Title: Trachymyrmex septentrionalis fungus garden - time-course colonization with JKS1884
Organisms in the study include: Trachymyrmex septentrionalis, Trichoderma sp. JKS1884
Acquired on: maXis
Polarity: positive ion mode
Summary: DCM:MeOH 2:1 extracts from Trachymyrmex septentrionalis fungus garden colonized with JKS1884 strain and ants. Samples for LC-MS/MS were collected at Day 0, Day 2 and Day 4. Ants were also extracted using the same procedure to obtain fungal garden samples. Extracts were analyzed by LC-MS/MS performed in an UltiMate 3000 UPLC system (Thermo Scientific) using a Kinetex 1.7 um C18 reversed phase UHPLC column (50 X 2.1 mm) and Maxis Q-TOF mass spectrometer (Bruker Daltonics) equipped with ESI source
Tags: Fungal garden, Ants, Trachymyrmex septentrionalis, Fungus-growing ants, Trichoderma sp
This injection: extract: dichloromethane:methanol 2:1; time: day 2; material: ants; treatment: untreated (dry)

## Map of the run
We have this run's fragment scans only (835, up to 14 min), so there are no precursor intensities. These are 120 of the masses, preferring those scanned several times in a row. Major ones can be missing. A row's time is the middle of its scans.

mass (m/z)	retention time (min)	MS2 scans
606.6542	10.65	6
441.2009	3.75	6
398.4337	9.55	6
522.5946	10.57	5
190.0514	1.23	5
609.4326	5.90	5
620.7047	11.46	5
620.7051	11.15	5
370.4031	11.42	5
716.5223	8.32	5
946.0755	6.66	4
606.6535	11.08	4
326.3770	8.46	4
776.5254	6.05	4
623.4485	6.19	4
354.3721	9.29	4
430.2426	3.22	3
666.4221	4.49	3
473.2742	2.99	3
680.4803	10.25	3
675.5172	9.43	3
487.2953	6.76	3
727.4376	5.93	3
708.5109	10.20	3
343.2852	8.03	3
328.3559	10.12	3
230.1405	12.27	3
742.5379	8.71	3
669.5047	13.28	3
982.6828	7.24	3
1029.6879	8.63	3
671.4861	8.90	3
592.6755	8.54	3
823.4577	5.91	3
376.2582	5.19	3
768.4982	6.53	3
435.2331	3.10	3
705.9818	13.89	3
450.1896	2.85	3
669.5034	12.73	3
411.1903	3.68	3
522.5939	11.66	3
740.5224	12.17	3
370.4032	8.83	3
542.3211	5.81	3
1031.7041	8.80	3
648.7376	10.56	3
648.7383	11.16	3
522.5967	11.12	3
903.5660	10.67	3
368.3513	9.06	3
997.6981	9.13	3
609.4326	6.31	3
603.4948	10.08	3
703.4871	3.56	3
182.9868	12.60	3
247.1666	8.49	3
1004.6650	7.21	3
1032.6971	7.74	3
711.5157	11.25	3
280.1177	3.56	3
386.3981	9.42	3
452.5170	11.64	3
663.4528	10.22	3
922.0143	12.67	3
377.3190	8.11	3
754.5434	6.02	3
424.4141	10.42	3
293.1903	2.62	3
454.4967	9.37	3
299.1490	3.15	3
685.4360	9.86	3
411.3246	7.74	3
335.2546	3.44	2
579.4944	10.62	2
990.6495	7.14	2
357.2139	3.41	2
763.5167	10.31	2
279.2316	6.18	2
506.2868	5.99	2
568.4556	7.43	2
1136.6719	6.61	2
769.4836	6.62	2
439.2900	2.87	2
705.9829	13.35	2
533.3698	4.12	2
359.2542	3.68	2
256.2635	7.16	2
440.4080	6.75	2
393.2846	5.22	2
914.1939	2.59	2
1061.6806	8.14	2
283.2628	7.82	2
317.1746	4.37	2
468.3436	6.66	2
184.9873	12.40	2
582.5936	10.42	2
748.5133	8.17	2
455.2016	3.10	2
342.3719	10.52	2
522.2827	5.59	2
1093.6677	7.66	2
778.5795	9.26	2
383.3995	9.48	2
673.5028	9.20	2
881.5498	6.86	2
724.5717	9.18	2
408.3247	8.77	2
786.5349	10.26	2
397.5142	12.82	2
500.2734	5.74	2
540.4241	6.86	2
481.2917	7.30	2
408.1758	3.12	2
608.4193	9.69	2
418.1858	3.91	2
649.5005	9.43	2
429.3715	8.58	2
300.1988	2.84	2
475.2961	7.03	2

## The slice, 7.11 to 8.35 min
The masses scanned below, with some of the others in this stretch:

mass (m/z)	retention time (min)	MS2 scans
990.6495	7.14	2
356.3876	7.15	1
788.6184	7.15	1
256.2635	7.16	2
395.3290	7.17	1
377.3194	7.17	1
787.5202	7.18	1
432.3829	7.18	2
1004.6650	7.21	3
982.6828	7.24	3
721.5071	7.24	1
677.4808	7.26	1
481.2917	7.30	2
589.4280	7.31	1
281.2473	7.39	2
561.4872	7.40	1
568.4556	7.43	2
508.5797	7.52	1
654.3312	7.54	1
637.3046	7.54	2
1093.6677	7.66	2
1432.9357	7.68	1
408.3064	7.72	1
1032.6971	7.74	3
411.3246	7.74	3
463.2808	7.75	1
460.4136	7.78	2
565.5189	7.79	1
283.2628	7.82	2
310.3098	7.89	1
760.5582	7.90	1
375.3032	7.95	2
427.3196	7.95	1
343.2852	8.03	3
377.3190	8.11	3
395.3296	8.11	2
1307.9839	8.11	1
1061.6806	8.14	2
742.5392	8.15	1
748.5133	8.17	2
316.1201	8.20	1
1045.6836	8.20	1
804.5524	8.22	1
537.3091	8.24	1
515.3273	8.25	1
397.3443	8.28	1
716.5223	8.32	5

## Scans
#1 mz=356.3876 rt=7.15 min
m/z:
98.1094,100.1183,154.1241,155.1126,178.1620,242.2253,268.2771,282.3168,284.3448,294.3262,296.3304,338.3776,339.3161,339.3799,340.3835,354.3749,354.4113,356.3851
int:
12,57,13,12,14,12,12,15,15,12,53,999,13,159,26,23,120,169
Likely formula C23H49NO ([M+H]+, ion C23H50NO+). Estimated probability 0.98.

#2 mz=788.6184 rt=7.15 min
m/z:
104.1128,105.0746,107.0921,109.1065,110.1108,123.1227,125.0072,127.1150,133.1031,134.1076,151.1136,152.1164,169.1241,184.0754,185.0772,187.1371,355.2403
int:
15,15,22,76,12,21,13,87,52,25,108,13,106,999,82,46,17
Assigned ions: 169.1241 C10H17O2+, 151.1136 C10H15O+. Lipid: PC 36:1 (C44H86NO8P, [M+H]+). Only the total of carbons and double bonds is known.

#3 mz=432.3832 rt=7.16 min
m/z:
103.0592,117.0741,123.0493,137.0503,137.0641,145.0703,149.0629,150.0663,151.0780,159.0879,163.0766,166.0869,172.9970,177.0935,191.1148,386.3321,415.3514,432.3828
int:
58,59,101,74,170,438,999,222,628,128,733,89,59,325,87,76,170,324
Best ion formula, uncertain: C28H50NO2+. This scan alone may not settle the call. Much of the strong signal is not assigned to this ion.

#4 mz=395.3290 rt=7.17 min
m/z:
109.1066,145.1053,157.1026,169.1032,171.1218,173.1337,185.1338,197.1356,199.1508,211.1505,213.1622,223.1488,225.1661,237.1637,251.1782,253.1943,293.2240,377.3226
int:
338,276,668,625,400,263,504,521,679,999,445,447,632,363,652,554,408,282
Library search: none. No formula scored well. Losses from the precursor: H2O to 377.3226. Fragments with one fitting formula: 173.1337 C13H17+, 169.1032 C13H13+, 157.1026 C12H13+.

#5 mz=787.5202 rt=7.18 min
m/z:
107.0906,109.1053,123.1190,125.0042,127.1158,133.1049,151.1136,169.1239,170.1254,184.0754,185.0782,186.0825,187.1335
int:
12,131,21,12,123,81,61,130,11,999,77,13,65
Best ion formula, uncertain: C39H77N2NaO10P+. Another ion of the same compound would help confirm this. Estimated probability 0.64.

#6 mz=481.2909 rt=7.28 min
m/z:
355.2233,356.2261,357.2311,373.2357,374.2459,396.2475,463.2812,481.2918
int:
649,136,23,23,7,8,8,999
Best ion formula, uncertain: C28H42NaO5+. This scan alone may not settle the call.

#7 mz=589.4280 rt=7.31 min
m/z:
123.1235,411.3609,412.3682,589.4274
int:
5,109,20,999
Tentatively CCCCCCCCCCCCCCOCCOCCOCCOCCOCCOCCOCCOCCO or a related isomer (C30H62O9, [M+Na]+). Another ion of the same compound would help confirm this. Estimated probability 0.53.

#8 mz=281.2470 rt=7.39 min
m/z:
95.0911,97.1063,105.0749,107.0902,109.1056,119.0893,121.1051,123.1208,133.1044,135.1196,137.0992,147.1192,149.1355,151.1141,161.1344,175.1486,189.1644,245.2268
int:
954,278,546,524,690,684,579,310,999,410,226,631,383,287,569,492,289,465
Composition C18H33O2+; not identified further. This scan alone may not settle the call. Much of the strong signal is not assigned to this ion.

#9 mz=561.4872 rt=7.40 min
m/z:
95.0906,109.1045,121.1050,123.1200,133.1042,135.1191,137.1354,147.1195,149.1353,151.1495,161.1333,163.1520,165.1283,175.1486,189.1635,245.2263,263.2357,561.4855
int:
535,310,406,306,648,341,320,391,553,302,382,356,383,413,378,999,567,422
Composition C36H65O4+; not identified further. This scan alone may not settle the call.

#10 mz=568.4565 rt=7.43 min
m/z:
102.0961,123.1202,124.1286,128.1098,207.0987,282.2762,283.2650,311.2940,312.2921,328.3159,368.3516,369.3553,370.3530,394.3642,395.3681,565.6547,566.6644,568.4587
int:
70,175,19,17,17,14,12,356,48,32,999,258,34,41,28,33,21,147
Best ion formula, uncertain: C33H62NO6+. This scan alone may not settle the call.

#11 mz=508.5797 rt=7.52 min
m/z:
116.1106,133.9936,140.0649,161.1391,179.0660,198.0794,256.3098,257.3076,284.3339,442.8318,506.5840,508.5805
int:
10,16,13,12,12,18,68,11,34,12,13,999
Best ion formula, uncertain: C35H74N+. This scan alone may not settle the call.

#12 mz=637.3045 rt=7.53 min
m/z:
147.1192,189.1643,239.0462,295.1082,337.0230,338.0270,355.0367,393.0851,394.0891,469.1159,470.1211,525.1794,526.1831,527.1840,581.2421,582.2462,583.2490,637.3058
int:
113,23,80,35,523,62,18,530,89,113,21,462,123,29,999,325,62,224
Peaks explained: 581.2421 C29H43O8P2+, 525.1794 C25H35O8P2+, 239.0462 C4H17O7P2+. Best ion formula, uncertain: C33H51O8P2+.

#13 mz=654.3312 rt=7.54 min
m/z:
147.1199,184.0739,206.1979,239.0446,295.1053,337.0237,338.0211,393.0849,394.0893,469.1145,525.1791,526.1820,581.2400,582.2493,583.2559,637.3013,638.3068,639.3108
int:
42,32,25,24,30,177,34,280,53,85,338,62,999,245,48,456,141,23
Best ion formula, uncertain: C33H54NO8P2+. This scan alone may not settle the call.

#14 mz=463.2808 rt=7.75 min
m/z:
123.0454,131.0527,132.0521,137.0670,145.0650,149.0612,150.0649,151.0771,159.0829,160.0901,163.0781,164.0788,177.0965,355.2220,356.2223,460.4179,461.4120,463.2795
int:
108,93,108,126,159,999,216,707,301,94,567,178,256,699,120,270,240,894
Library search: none. No formula scored well. Fragments with one fitting formula: 151.0771 C9H11O2+, 123.0454 C7H7O2+.

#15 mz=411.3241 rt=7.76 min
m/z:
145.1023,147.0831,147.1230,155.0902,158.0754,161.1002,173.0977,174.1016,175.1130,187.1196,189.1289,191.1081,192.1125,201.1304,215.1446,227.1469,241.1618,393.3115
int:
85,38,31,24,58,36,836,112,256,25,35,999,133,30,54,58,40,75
Likely formula C28H42O2 ([M+H]+, ion C28H43O2+). Estimated probability 0.96. Class: Steroids and steroid derivatives.
Candidates, with the chance of each: C=C(CCC(C)C1CCC2C3=C(CCC21C)C1(C)CCC(O)CC1=CC3=O)C(C)C as [M+H]+ (in silico) (18%) | Ergosterol peroxide, CC(C)C(C)C=CC(C)C1CCC2C1(C)CCC1C23C=CC2(CC(O)CCC12C)OO3 as [M+H-H2O]+ (13%) | none of these (69%)

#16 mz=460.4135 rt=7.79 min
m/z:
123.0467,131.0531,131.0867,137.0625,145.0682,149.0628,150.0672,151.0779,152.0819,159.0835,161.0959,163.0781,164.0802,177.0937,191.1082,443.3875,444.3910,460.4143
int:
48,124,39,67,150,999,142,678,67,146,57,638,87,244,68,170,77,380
Best ion formula, uncertain: C30H54NO2+. This spectrum alone may not be enough to confirm it. Much of the strong signal is not assigned to this ion.

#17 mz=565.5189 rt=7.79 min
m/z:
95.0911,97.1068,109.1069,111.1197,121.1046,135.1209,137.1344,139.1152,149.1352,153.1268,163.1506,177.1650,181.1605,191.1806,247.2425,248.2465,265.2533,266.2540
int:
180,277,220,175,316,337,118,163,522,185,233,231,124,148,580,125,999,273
Composition C36H69O4+; not identified further. This scan alone may not settle the call.

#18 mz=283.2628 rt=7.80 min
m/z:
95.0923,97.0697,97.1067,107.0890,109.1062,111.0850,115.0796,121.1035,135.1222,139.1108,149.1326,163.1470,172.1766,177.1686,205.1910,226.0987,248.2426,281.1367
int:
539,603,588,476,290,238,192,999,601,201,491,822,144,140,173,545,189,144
Composition C18H35O2+; not identified further. Much of the strong signal is not assigned to this ion.

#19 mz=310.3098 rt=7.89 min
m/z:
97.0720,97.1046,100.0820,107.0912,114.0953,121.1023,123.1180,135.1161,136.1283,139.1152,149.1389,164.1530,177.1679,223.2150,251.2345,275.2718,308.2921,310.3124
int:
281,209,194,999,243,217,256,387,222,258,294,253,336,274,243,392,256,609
Fragments: 123.1180 C9H15+, 121.1023 C9H13+. Best ion formula, uncertain: C20H40NO+. Much of the strong signal is not assigned to this ion.

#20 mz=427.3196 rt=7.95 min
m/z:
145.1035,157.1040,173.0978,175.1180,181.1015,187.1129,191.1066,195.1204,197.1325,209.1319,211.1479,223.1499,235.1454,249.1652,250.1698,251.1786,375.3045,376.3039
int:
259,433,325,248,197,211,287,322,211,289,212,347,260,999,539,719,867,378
Composition C28H43O3+; not identified further. This scan alone may not settle the call.

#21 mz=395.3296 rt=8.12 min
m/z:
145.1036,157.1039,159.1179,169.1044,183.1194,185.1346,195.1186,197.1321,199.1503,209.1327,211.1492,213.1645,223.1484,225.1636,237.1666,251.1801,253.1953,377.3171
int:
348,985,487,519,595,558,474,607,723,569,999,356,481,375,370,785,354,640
Composition C28H43O+; not identified further. Estimated probability 1.00. Class: Steroids and steroid derivatives.
Candidates, with the chance of each: Cerevisterol, CC(C)C(C)C=CC(C)C1CCC2C3=CC(O)C4(O)CC(O)CCC4(C)C3CCC21C as [M+H-2H2O]+ (21%) | ergosta-5,7,22,24(28)-tetraen-3beta-ol, C=C(C=CC(C)C1CCC2C3=CC=C4CC(O)CCC4(C)C3CCC21C)C(C)C as [M+H]+ (14%) | 2beta,3beta,12alpha-trihydroxyergosta-7,22-diene, CC(C)C(C)C=CC(C)C1CCC2C3=CCC4CC(O)C(O)CC4(C)C3CC(O)C21C as [M+H-2H2O]+ (6%) | none of these (59%)

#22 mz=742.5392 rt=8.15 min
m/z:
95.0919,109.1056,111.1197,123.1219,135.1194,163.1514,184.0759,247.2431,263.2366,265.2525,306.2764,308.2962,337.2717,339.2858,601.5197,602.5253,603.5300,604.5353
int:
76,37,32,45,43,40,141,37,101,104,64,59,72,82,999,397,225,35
Composition C41H77NO8P+; not identified further. Estimated probability 0.99. Class: Glycerophospholipids.

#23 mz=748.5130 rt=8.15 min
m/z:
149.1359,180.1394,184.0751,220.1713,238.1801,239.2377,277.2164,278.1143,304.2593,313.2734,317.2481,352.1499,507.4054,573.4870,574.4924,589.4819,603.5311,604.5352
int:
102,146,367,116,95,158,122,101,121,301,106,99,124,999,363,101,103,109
Best ion formula, uncertain: C39H75NO10P+. Estimated probability 0.55.

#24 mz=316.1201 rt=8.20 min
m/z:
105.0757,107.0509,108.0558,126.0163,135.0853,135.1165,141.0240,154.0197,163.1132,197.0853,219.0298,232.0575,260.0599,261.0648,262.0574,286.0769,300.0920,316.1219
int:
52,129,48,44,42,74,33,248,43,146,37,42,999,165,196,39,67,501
Assigned ions: 260.0599 C13H11ClN3O+, 197.0853 C10H14ClN2+. Likely Bumetrizole, Cc1cc(-n2nc3ccc(Cl)cc3n2)c(O)c(C(C)(C)C)c1 (C17H18ClN3O, [M+H]+). Estimated probability 0.86. Class: Azoles.
Candidates for C17H18ClN3O [M+H]+, with the chance of each: Bumetrizole, Cc1cc(-n2nc3ccc(Cl)cc3n2)c(O)c(C(C)(C)C)c1 (86%) | none of these (14%)

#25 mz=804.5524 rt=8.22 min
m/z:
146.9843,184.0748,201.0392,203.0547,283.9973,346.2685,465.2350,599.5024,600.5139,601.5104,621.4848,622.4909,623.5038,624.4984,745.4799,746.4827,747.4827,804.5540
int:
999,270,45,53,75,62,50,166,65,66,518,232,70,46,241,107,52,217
Fragments: 745.4799 C41H71NaO8P+, 146.9843 C4H4O4P+. Tentatively the lipid PC 36:4 (C44H80NO8P, [M+Na]+). Estimated probability 0.59.

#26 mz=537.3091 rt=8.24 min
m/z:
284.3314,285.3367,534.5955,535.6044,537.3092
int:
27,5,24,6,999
Best ion formula, uncertain: C31H47NaO4P+. Another ion of the same compound would help confirm this.

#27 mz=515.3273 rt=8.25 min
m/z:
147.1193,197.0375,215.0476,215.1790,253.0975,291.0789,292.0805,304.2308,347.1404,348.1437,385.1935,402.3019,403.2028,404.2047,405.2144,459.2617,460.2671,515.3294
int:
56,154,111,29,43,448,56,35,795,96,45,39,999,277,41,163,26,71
Assigned product ions: 403.2028 C23H32O4P+, 347.1404 C19H24O4P+, 291.0789 C15H16O4P+, 197.0375 C9H10O3P+. Likely formula C31H47O4P ([M+H]+, ion C31H48O4P+). Estimated probability 0.88.
Candidates for C31H47O4P [M+H]+, with the chance of each: CC(=O)CP(=O)(Oc1ccc(C(C)(C)C)cc1C(C)(C)C)Oc1ccc(C(C)(C)C)cc1C(C)(C)C (in silico) (6%) | CC(C)(C)c1cc2c(c(C(C)(C)C)c1)OP(=O)(O)Oc1c(cc(C(C)(C)C)cc1C(C)(C)C)CCC2 (6%) | none of these (88%)

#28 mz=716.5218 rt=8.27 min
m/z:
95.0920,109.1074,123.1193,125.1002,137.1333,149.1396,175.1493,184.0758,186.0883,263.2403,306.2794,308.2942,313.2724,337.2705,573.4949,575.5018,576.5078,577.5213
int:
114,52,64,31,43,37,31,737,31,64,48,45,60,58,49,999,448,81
Composition C39H75NO8P+; not identified further. Estimated probability 1.00. Class: Glycerophospholipids.

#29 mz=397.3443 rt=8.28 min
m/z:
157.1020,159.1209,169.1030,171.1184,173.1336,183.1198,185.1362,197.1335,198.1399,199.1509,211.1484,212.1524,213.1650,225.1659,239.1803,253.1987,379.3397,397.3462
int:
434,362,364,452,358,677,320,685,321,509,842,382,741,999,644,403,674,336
Composition C28H45O+; not identified further. Estimated probability 1.00. Class: Steroids and steroid derivatives.

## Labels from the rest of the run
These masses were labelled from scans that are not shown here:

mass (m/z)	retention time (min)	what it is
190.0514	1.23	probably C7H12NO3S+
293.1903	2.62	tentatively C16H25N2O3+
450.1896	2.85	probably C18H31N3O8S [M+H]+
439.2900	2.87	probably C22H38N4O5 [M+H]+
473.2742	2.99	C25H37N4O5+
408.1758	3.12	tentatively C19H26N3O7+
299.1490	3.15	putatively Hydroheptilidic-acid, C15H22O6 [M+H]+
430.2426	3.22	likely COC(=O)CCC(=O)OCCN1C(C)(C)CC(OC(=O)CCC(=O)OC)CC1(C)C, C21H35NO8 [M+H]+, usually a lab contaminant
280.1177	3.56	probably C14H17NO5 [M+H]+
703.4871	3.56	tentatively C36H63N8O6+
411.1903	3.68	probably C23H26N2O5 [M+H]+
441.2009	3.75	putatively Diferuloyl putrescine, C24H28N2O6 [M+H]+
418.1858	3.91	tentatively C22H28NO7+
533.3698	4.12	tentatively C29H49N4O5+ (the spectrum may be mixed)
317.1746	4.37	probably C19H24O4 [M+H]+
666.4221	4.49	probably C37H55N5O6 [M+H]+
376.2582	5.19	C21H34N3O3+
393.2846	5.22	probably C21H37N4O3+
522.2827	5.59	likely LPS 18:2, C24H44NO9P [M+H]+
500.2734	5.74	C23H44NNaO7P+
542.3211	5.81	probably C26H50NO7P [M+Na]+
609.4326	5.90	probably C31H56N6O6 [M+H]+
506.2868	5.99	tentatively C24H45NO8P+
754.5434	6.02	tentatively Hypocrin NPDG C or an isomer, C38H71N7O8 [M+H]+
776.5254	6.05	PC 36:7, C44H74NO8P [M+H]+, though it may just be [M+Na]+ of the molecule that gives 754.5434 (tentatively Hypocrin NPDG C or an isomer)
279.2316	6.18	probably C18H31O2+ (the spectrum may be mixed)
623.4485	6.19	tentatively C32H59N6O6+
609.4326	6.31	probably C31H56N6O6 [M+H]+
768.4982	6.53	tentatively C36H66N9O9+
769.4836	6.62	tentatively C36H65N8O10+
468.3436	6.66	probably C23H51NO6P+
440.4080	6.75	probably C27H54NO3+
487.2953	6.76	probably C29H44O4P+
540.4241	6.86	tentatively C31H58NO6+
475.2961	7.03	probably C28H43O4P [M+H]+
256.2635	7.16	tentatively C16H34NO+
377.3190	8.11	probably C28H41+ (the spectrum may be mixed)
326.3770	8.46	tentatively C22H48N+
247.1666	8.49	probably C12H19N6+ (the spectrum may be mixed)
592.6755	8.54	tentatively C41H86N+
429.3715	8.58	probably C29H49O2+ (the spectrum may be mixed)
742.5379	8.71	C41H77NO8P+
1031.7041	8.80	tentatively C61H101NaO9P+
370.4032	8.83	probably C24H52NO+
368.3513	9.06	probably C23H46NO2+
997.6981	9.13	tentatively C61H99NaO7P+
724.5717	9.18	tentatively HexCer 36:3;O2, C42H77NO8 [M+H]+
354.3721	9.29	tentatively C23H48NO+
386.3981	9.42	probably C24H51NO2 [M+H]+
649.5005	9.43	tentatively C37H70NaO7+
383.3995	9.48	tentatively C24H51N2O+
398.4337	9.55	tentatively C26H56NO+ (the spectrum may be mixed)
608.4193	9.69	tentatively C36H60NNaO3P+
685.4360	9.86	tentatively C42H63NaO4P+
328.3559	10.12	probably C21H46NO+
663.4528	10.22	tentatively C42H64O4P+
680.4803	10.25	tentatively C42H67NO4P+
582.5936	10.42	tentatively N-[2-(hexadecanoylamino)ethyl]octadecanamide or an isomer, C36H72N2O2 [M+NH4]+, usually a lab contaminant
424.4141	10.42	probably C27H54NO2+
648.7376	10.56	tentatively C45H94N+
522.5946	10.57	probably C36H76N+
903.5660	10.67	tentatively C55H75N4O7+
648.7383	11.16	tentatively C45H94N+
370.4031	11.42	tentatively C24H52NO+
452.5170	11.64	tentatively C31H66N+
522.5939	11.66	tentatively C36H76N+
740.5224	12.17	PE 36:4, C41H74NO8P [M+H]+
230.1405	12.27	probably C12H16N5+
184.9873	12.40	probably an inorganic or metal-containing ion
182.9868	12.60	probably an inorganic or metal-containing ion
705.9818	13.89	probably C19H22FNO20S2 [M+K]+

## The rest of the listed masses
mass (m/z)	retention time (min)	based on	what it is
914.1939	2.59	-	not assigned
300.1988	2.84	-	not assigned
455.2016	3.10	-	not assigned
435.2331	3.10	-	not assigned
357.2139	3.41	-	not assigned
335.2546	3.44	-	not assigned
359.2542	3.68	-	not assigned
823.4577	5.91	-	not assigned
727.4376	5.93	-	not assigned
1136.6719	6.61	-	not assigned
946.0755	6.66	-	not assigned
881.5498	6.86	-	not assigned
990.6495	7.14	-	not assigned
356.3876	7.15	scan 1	probably C23H49NO [M+H]+
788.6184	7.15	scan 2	PC 36:1, C44H86NO8P [M+H]+
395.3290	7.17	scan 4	not assigned
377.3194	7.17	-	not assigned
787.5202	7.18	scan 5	tentatively C39H77N2NaO10P+
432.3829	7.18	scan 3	tentatively C28H50NO2+ (the spectrum may be mixed)
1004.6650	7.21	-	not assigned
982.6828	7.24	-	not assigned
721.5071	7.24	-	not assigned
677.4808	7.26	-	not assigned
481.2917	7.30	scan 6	tentatively C28H42NaO5+
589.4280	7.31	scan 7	tentatively CCCCCCCCCCCCCCOCCOCCOCCOCCOCCOCCOCCOCCO or an isomer, C30H62O9 [M+Na]+, usually a lab contaminant
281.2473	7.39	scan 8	probably C18H33O2+ (the spectrum may be mixed)
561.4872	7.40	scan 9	probably C36H65O4+
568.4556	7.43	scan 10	tentatively C33H62NO6+
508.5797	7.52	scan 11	tentatively C35H74N+
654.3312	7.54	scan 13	tentatively C33H54NO8P2+
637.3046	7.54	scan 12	tentatively C33H51O8P2+
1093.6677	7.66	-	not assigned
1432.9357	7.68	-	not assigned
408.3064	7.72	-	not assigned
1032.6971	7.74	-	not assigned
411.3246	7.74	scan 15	probably C28H42O2 [M+H]+
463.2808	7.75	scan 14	not assigned
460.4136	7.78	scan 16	tentatively C30H54NO2+ (the spectrum may be mixed)
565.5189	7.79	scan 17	probably C36H69O4+
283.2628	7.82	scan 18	probably C18H35O2+ (the spectrum may be mixed)
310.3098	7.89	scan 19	tentatively C20H40NO+ (the spectrum may be mixed)
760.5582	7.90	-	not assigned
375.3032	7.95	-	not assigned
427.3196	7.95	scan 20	probably C28H43O3+
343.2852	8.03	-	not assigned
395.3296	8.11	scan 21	C28H43O+
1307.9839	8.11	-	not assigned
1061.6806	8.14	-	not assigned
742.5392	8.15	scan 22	C41H77NO8P+
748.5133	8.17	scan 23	tentatively C39H75NO10P+
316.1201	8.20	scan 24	likely Bumetrizole, C17H18ClN3O [M+H]+, usually a lab contaminant
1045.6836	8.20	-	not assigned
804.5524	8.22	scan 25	tentatively PC 36:4, C44H80NO8P [M+Na]+
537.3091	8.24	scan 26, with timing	probably [M+Na]+ of the molecule that gives 515.3273 (C31H47O4P)
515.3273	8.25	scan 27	probably C31H47O4P [M+H]+
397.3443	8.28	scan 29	C28H45O+
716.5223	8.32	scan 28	C39H75NO8P+
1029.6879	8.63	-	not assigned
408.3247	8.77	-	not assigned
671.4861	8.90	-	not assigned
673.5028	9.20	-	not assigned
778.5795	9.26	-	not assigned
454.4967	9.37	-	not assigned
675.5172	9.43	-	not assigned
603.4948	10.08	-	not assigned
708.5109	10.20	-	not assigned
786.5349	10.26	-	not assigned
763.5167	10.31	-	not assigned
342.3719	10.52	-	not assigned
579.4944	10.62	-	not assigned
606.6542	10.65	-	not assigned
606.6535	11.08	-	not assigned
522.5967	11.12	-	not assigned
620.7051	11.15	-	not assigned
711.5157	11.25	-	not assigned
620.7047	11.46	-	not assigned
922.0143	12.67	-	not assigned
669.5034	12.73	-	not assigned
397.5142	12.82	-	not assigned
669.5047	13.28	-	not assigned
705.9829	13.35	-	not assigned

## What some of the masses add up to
- At 8.25 min, 2 masses probably come from one molecule, C31H47O4P: 515.3273 [M+H]+ and 537.3091 [M+Na]+.